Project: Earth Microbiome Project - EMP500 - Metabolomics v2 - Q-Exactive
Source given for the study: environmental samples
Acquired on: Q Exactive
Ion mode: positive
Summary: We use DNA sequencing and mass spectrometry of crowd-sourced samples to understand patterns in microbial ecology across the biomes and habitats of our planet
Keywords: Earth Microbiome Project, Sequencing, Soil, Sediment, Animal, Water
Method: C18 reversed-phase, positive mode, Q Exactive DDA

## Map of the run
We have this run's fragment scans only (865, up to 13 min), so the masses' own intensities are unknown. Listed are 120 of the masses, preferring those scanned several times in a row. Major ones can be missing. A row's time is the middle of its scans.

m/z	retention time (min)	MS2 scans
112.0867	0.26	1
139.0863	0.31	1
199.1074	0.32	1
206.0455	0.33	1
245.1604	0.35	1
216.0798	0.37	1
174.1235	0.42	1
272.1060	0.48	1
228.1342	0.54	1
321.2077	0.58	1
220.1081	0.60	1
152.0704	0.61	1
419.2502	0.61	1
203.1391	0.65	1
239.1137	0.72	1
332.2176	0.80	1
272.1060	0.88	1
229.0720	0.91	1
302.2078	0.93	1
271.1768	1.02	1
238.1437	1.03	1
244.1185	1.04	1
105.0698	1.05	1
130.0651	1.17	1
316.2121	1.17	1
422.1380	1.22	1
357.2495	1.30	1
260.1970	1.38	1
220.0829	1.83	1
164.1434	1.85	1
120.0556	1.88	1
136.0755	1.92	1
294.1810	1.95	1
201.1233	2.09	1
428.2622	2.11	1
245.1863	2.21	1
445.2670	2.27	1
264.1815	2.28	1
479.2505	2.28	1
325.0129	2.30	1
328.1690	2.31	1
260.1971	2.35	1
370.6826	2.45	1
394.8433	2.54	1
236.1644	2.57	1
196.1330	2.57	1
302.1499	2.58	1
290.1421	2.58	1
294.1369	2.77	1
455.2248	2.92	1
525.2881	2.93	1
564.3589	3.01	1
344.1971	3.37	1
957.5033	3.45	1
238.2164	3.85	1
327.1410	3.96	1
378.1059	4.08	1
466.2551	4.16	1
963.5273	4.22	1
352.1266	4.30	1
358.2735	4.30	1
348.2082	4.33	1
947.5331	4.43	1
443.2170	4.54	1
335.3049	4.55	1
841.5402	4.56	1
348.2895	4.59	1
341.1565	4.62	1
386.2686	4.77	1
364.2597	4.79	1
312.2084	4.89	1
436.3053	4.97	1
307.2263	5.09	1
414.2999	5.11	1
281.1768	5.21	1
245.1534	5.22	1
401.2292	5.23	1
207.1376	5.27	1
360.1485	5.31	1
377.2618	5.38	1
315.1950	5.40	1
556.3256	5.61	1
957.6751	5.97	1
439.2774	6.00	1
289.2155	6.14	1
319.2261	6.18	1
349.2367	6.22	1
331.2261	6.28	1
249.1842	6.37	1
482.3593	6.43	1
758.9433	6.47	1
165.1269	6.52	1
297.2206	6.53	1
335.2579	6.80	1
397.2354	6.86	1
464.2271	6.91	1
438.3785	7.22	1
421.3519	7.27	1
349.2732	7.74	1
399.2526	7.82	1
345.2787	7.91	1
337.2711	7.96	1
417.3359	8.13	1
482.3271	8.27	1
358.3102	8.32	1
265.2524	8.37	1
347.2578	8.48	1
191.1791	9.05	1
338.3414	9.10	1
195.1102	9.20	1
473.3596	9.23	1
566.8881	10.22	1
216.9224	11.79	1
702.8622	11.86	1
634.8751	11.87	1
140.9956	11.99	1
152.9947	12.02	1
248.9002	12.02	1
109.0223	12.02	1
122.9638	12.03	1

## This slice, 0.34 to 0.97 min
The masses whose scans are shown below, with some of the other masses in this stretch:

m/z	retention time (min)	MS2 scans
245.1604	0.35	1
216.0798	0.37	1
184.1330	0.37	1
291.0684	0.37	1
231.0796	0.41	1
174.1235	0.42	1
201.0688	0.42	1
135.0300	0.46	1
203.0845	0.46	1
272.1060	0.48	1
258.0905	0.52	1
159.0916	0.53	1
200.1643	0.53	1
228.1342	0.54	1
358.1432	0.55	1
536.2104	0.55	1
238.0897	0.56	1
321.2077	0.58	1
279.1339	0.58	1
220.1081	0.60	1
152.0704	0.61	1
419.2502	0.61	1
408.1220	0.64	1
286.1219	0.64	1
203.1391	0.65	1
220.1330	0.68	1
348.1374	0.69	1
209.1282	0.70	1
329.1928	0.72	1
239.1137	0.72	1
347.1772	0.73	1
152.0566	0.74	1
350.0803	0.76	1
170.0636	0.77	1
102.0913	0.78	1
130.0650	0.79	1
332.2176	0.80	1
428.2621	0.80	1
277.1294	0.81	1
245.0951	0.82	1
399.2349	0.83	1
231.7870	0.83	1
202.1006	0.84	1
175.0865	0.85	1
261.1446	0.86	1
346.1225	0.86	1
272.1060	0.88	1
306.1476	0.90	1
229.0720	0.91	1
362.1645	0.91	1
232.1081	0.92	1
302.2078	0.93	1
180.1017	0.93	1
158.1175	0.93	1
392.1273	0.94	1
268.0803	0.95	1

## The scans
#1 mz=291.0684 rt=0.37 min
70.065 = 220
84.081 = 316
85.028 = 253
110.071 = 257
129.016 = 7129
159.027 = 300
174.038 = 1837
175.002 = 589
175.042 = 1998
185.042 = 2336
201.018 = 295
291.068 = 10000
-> Likely formula C9H16O9 ([M+Na]+, ion C9H16NaO9+). A better scan would help confirm this.
Chance of each structure for C9H16O9 [M+Na]+: 2-(beta-mannosyl)-glyceric acid, O=C(O)C(CO)OC1OC(CO)C(O)C(O)C1O (6%); beta-mannosylglycerate, O=C(OC1OC(CO)C(O)C(O)C1O)C(O)CO (6%); other (88%)
Peak assignments: 129.016 = C3H6NaO4+; 185.042 = C6H10NaO5+; 291.068 = C9H16NaO9+ (precursor)

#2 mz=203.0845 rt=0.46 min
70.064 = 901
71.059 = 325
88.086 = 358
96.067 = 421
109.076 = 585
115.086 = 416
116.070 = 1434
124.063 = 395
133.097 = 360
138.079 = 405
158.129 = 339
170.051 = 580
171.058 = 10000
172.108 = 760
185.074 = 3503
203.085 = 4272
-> Best ion formula, uncertain: C8H15N2O2S+.
Peak assignments: 70.064 = C4H8N+; 109.076 = C6H9N2+; 115.086 = C5H11N2O+; 116.070 = C5H10NO2+; 171.058 = C7H11N2OS+; 185.074 = C8H13N2OS+; 203.085 = C8H15N2O2S+ (precursor)

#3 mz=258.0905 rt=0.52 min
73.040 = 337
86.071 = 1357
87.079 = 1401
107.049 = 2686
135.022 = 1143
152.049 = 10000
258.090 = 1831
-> Likely formula C10H15N3O3S ([M+H]+, ion C10H16N3O3S+). Likely class: Phenols.
Chance of each structure for C10H15N3O3S [M+H]+: N=C(N)NCCS(=O)(=O)Cc1ccc(O)cc1 (in silico) (18%); other (82%)
Peak assignments: 86.071 = C3H8N3+; 107.049 = C7H7O+; 135.022 = C3H7N2O2S+; 152.049 = C3H10N3O2S+; 258.090 = C10H16N3O3S+ (precursor)

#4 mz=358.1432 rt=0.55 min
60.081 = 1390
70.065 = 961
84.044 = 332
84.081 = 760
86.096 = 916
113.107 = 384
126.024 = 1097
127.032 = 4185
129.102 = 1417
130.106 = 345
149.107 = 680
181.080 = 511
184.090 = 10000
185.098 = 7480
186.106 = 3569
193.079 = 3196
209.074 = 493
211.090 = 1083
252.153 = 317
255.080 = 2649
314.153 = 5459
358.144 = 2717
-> Neutral losses: CO2 to 314.153. By mass alone: 149.107 C9H13N2+, 129.102 C6H13N2O+, 86.096 C5H12N+, 84.081 C5H10N+, 70.065 C4H8N+, 60.081 C3H10N+. Tentative formulas, best first: C15H24N3O5S+, score 0.44.

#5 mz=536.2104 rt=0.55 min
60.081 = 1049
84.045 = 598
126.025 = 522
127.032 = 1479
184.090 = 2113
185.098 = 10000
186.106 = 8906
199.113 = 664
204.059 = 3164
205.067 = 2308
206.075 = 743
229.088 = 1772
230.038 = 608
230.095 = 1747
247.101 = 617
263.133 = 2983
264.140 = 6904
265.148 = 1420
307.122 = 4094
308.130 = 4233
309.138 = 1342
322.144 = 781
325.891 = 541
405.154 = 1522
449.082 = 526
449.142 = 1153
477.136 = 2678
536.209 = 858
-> Neutral losses: C3H9N to 477.136. By mass alone: 84.045 C4H6NO+, 60.081 C3H10N+.

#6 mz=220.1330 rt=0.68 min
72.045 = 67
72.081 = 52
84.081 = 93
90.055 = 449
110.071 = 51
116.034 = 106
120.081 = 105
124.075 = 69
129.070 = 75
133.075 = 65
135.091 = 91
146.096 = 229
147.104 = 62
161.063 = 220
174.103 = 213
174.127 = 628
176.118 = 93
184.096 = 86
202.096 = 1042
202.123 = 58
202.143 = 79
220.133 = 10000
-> Likely formula C13H17NO2 ([M+H]+, ion C13H18NO2+).
Chance of each structure for C13H17NO2 [M+H]+: alminoprofen, C=C(C)CNc1ccc(C(C)C(=O)O)cc1 (33%); Pethidinic acid, CN1CCC(C(=O)O)(c2ccccc2)CC1 (8%); other (59%)
Peak assignments: 72.045 = C3H6NO+; 72.081 = C4H10N+; 84.081 = C5H10N+; 90.055 = C3H8NO2+; 120.081 = C8H10N+; 124.075 = C7H10NO+; 129.070 = C10H9+; 146.096 = C10H12N+; 174.103 = C12H14O+•; 174.127 = C12H16N+; 202.123 = C13H16NO+; 220.133 = C13H18NO2+ (precursor)

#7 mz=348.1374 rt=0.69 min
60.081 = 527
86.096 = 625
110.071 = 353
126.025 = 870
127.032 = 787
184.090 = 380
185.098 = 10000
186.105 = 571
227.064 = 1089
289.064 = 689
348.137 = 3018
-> Best ion formula, uncertain: C17H22N3O3S+.
Peak assignments: 60.081 = C3H10N+; 86.096 = C5H12N+; 127.032 = C5H7N2S+; 186.105 = C8H16N3S+; 227.064 = C13H11N2S+; 289.064 = C14H13N2O3S+; 348.137 = C17H22N3O3S+ (precursor)

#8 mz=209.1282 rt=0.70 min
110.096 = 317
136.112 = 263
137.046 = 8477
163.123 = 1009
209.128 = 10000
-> Best ion formula, uncertain: C11H17N2O2+.

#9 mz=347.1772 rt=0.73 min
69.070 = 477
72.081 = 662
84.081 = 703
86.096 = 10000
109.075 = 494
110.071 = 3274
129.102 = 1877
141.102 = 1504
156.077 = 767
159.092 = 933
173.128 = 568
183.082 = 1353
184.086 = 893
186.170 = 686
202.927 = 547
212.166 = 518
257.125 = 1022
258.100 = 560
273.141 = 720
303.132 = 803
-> By mass alone: 159.092 C10H11N2+, 141.102 C7H13N2O+, 129.102 C6H13N2O+, 110.071 C5H8N3+, 86.096 C5H12N+, 84.081 C5H10N+, 72.081 C4H10N+. Commonly read as 110.071 (histidine immonium), 86.096 (leucine or isoleucine immonium), though other structures fit.

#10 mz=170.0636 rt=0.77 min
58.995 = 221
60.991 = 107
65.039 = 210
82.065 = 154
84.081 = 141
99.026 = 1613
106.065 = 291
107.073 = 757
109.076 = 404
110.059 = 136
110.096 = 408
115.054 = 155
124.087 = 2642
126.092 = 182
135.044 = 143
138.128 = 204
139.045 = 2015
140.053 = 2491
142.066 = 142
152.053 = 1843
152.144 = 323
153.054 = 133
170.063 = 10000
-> Composition C8H12NOS+; not identified further.
Peak assignments: 58.995 = C2H3S+; 65.039 = C5H5+; 82.065 = C5H8N+; 84.081 = C5H10N+; 99.026 = C5H7S+; 106.065 = C7H8N+; 107.073 = C7H9N+•; 110.059 = C6H8NO+; 110.096 = C7H12N+; 139.045 = C7H9NS+•; 140.053 = C7H10NS+; 152.053 = C8H10NS+; 170.063 = C8H12NOS+ (precursor)

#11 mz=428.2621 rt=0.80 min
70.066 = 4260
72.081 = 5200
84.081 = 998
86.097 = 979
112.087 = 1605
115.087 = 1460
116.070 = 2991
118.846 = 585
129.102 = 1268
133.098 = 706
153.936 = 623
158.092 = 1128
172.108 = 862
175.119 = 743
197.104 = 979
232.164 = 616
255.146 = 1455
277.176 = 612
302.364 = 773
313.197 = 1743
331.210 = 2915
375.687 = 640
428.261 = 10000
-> Likely formula C18H33N7O5 ([M+H]+, ion C18H34N7O5+).
Chance of each structure for C18H33N7O5 [M+H]+: CC(C)C(N)C(=O)NCC(=O)NC(CCCNC(=N)N)C(=O)N1CCCC1C(=O)O (in silico) (10%); other (90%)
Peak assignments: 70.066 = C4H8N+; 72.081 = C4H10N+; 84.081 = C5H10N+; 86.097 = C5H12N+; 112.087 = C5H10N3+; 115.087 = C5H11N2O+; 116.070 = C5H10NO2+; 129.102 = C6H13N2O+; 133.098 = C5H13N2O2+; 158.092 = C6H12N3O2+; 172.108 = C7H14N3O2+; 175.119 = C6H15N4O2+; 197.104 = C8H13N4O2+; 313.197 = C13H25N6O3+; 428.261 = C18H34N7O5+ (precursor)

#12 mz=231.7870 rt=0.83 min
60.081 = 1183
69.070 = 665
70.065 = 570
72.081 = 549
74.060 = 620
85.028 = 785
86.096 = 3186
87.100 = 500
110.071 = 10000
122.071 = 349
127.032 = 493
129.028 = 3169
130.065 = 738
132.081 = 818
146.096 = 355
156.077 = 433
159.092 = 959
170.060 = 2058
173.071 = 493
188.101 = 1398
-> No annotation.

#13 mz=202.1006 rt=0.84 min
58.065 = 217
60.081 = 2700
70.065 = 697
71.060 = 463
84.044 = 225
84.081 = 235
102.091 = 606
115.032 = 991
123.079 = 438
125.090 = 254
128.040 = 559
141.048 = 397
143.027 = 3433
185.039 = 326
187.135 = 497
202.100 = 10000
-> Best ion formula, uncertain: C8H16N3OS+.
Peak assignments: 58.065 = C3H8N+; 60.081 = C3H10N+; 70.065 = C4H8N+; 71.060 = C3H7N2+; 84.044 = C4H6NO+; 84.081 = C5H10N+; 102.091 = C5H12NO+; 115.032 = C4H7N2S+; 123.079 = C6H9N3+•; 141.048 = C6H9N2S+; 143.027 = C5H7N2OS+; 202.100 = C8H16N3OS+ (precursor)

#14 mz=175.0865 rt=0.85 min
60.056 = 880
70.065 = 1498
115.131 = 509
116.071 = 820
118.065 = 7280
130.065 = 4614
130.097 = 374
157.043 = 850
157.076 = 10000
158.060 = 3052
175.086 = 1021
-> Tentatively 2-amino-1-(1H-indol-3-yl)ethanone, NCC(=O)c1c[nH]c2ccccc12 (C10H10N2O, [M+H]+).
Chance of each structure for C10H10N2O [M+H]+: 2-amino-1-(1H-indol-3-yl)ethanone, NCC(=O)c1c[nH]c2ccccc12 (67%); other (33%)
Peak assignments: 70.065 = C4H8N+; 118.065 = C8H8N+; 130.065 = C9H8N+; 157.076 = C10H9N2+; 158.060 = C10H8NO+; 175.086 = C10H11N2O+ (precursor)

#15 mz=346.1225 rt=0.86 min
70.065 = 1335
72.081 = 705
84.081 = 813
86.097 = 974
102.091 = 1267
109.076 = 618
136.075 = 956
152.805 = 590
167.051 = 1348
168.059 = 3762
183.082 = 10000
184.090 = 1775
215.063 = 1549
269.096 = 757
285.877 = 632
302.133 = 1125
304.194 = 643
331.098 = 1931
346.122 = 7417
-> Neutral losses: CO2 to 302.133. By mass alone: 136.075 C8H10NO+, 109.076 C6H9N2+, 102.091 C5H12NO+, 86.097 C5H12N+, 84.081 C5H10N+, 72.081 C4H10N+, 70.065 C4H8N+. Tentative formulas, best first: C17H20N3O3S+, score 0.38.

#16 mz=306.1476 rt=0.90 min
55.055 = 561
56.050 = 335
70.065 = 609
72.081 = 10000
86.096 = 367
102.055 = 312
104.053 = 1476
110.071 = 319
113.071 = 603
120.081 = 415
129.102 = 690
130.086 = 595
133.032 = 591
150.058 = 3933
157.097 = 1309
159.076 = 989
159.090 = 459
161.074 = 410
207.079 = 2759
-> Likely formula C12H23N3O4S ([M+H]+, ion C12H24N3O4S+). Likely class: Carboxylic acids and derivatives.
Chance of each structure for C12H23N3O4S [M+H]+: Val-Gly-Met, CSCCC(NC(=O)CNC(=O)C(N)C(C)C)C(=O)O (23%); Gly-Val-Met, CSCCC(NC(=O)C(NC(=O)CN)C(C)C)C(=O)O (10%); other (67%)
Peak assignments: 55.055 = C4H7+; 70.065 = C4H8N+; 72.081 = C4H10N+; 104.053 = C4H10NS+; 113.071 = C5H9N2O+; 120.081 = C8H10N+; 129.102 = C6H13N2O+; 130.086 = C6H12NO2+; 133.032 = C5H9O2S+; 150.058 = C5H12NO2S+; 157.097 = C7H13N2O2+; 159.076 = C6H11N2O3+; 161.074 = C6H13N2OS+; 207.079 = C7H15N2O3S+

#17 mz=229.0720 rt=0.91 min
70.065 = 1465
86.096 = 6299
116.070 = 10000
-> Composition C11H9N4O2+; not identified further. A better scan would help confirm this.

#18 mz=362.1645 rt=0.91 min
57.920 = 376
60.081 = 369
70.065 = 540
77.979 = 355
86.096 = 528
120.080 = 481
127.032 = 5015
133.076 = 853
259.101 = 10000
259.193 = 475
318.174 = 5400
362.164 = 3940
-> Best ion formula, uncertain: C17H24N5O2S+.
Peak assignments: 70.065 = C4H8N+; 86.096 = C5H12N+; 120.080 = C8H10N+; 127.032 = C5H7N2S+; 133.076 = C8H9N2+; 259.101 = C13H15N4S+; 318.174 = C16H24N5S+; 362.164 = C17H24N5O2S+ (precursor)

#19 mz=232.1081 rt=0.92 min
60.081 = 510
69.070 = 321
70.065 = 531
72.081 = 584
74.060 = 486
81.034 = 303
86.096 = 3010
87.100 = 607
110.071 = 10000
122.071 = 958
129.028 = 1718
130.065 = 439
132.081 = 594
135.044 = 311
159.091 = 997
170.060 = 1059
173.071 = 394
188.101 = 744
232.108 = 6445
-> Likely formula C12H13N3O2 ([M+H]+, ion C12H14N3O2+). A better scan would help confirm this.
Chance of each structure for C12H13N3O2 [M+H]+: Preclathridine A, Cn1cc(Cc2ccc3c(c2)OCO3)nc1N (34%); 4-(1,3-benzodioxol-5-ylmethyl)-5-methyl-1H-imidazol-2-amine, Cc1[nH]c(N)nc1Cc1ccc2c(c1)OCO2 (21%); other (45%)
Peak assignments: 70.065 = C4H8N+; 72.081 = C4H10N+; 74.060 = C3H8NO+; 110.071 = C5H8N3+; 122.071 = C6H8N3+; 130.065 = C9H8N+; 132.081 = C9H10N+; 159.091 = C10H11N2+; 170.060 = C11H8NO+; 232.108 = C12H14N3O2+ (precursor)

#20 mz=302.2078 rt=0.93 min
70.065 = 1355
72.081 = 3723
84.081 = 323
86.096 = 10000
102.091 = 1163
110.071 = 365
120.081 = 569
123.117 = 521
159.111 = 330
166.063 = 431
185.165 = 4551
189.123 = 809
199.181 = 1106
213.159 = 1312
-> Tentatively Ile-Val-Ala, CCC(C)C(N)C(=O)NC(C(=O)NC(C)C(=O)O)C(C)C or a related isomer (C14H27N3O4, [M+H]+).
Chance of each structure for C14H27N3O4 [M+H]+: Ile-Val-Ala, CCC(C)C(N)C(=O)NC(C(=O)NC(C)C(=O)O)C(C)C (24%); Val-Ile-Ala, CCC(C)C(NC(=O)C(N)C(C)C)C(=O)NC(C)C(=O)O (4%); Leu-Val-Ala, CC(C)CC(N)C(=O)NC(C(=O)NC(C)C(=O)O)C(C)C (3%); other (69%)
Peak assignments: 70.065 = C4H8N+; 72.081 = C4H10N+; 86.096 = C5H12N+; 102.091 = C5H12NO+; 120.081 = C8H10N+; 123.117 = C9H15+; 185.165 = C10H21N2O+; 189.123 = C8H17N2O3+; 199.181 = C11H23N2O+; 213.159 = C11H21N2O2+

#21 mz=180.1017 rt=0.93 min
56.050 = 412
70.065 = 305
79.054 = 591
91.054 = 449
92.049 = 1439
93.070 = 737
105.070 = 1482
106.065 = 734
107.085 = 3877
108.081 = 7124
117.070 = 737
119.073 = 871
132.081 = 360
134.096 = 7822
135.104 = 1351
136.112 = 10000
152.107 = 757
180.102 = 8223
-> Composition C10H14NO2+; not identified further. May be an in-source fragment.
Peak assignments: 56.050 = C3H6N+; 79.054 = C6H7+; 91.054 = C7H7+; 92.049 = C6H6N+; 93.070 = C7H9+; 105.070 = C8H9+; 106.065 = C7H8N+; 107.085 = C8H11+; 108.081 = C7H10N+; 117.070 = C9H9+; 134.096 = C9H12N+; 135.104 = C9H13N+•; 136.112 = C9H14N+; 152.107 = C9H14NO+; 180.102 = C10H14NO2+ (precursor)

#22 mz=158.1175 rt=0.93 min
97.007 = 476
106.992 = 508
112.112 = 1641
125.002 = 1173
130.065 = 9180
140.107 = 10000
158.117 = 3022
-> Likely formula C8H15NO2 ([M+H]+, ion C8H16NO2+).
Chance of each structure for C8H15NO2 [M+H]+: 1-[(2S)-2-hydroxypropyl]piperidin-2-one, CC(O)CN1CCCCC1=O (25%); other (75%)
Peak assignments: 112.112 = C7H14N+; 140.107 = C8H14NO+; 158.117 = C8H16NO2+ (precursor)

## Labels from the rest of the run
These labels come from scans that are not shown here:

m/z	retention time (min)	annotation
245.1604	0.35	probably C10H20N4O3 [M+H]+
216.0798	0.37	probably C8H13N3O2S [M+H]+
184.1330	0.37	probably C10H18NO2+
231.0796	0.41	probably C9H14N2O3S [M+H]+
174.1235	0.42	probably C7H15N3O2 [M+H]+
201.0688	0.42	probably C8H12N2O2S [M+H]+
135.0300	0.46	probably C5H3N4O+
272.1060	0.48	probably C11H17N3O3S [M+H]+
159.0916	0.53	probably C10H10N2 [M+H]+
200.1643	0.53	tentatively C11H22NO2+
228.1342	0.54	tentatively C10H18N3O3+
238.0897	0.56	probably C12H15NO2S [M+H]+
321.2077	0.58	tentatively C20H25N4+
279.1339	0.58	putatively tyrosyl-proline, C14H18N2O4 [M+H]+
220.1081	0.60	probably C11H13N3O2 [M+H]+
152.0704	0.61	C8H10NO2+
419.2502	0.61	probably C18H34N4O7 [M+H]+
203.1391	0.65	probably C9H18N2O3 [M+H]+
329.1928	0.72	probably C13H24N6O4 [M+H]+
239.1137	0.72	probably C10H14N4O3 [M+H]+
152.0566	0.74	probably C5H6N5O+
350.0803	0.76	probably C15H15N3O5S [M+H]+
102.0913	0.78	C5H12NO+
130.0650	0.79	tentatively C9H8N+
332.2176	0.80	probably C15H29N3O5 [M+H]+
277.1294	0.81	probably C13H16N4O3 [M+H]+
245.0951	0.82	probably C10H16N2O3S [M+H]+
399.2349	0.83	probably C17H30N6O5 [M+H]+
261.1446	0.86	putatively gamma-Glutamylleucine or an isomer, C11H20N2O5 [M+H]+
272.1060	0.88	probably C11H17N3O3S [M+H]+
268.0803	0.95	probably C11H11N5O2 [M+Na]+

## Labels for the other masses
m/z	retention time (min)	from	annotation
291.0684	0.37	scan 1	probably C9H16O9 [M+Na]+
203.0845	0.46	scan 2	tentatively C8H15N2O2S+
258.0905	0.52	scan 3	probably C10H15N3O3S [M+H]+
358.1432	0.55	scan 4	not assigned
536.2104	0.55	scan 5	not assigned
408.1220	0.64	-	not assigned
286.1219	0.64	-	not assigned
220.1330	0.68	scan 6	probably C13H17NO2 [M+H]+
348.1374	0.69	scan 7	tentatively C17H22N3O3S+
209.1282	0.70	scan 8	tentatively C11H17N2O2+
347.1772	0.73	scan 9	not assigned
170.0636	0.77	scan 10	C8H12NOS+
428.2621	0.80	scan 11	probably C18H33N7O5 [M+H]+
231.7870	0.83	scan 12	not assigned
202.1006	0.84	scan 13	tentatively C8H16N3OS+
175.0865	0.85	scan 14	tentatively 2-amino-1-(1H-indol-3-yl)ethanone, C10H10N2O [M+H]+
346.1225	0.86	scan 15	not assigned
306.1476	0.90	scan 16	probably C12H23N3O4S [M+H]+
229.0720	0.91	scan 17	probably C11H9N4O2+
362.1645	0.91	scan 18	tentatively C17H24N5O2S+
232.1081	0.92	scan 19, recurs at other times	probably C12H13N3O2 [M+H]+ (perhaps background, or a peak's tail)
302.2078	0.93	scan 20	tentatively Ile-Val-Ala or an isomer, C14H27N3O4 [M+H]+
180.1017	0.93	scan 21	C10H14NO2+
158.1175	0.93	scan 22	probably C8H15NO2 [M+H]+
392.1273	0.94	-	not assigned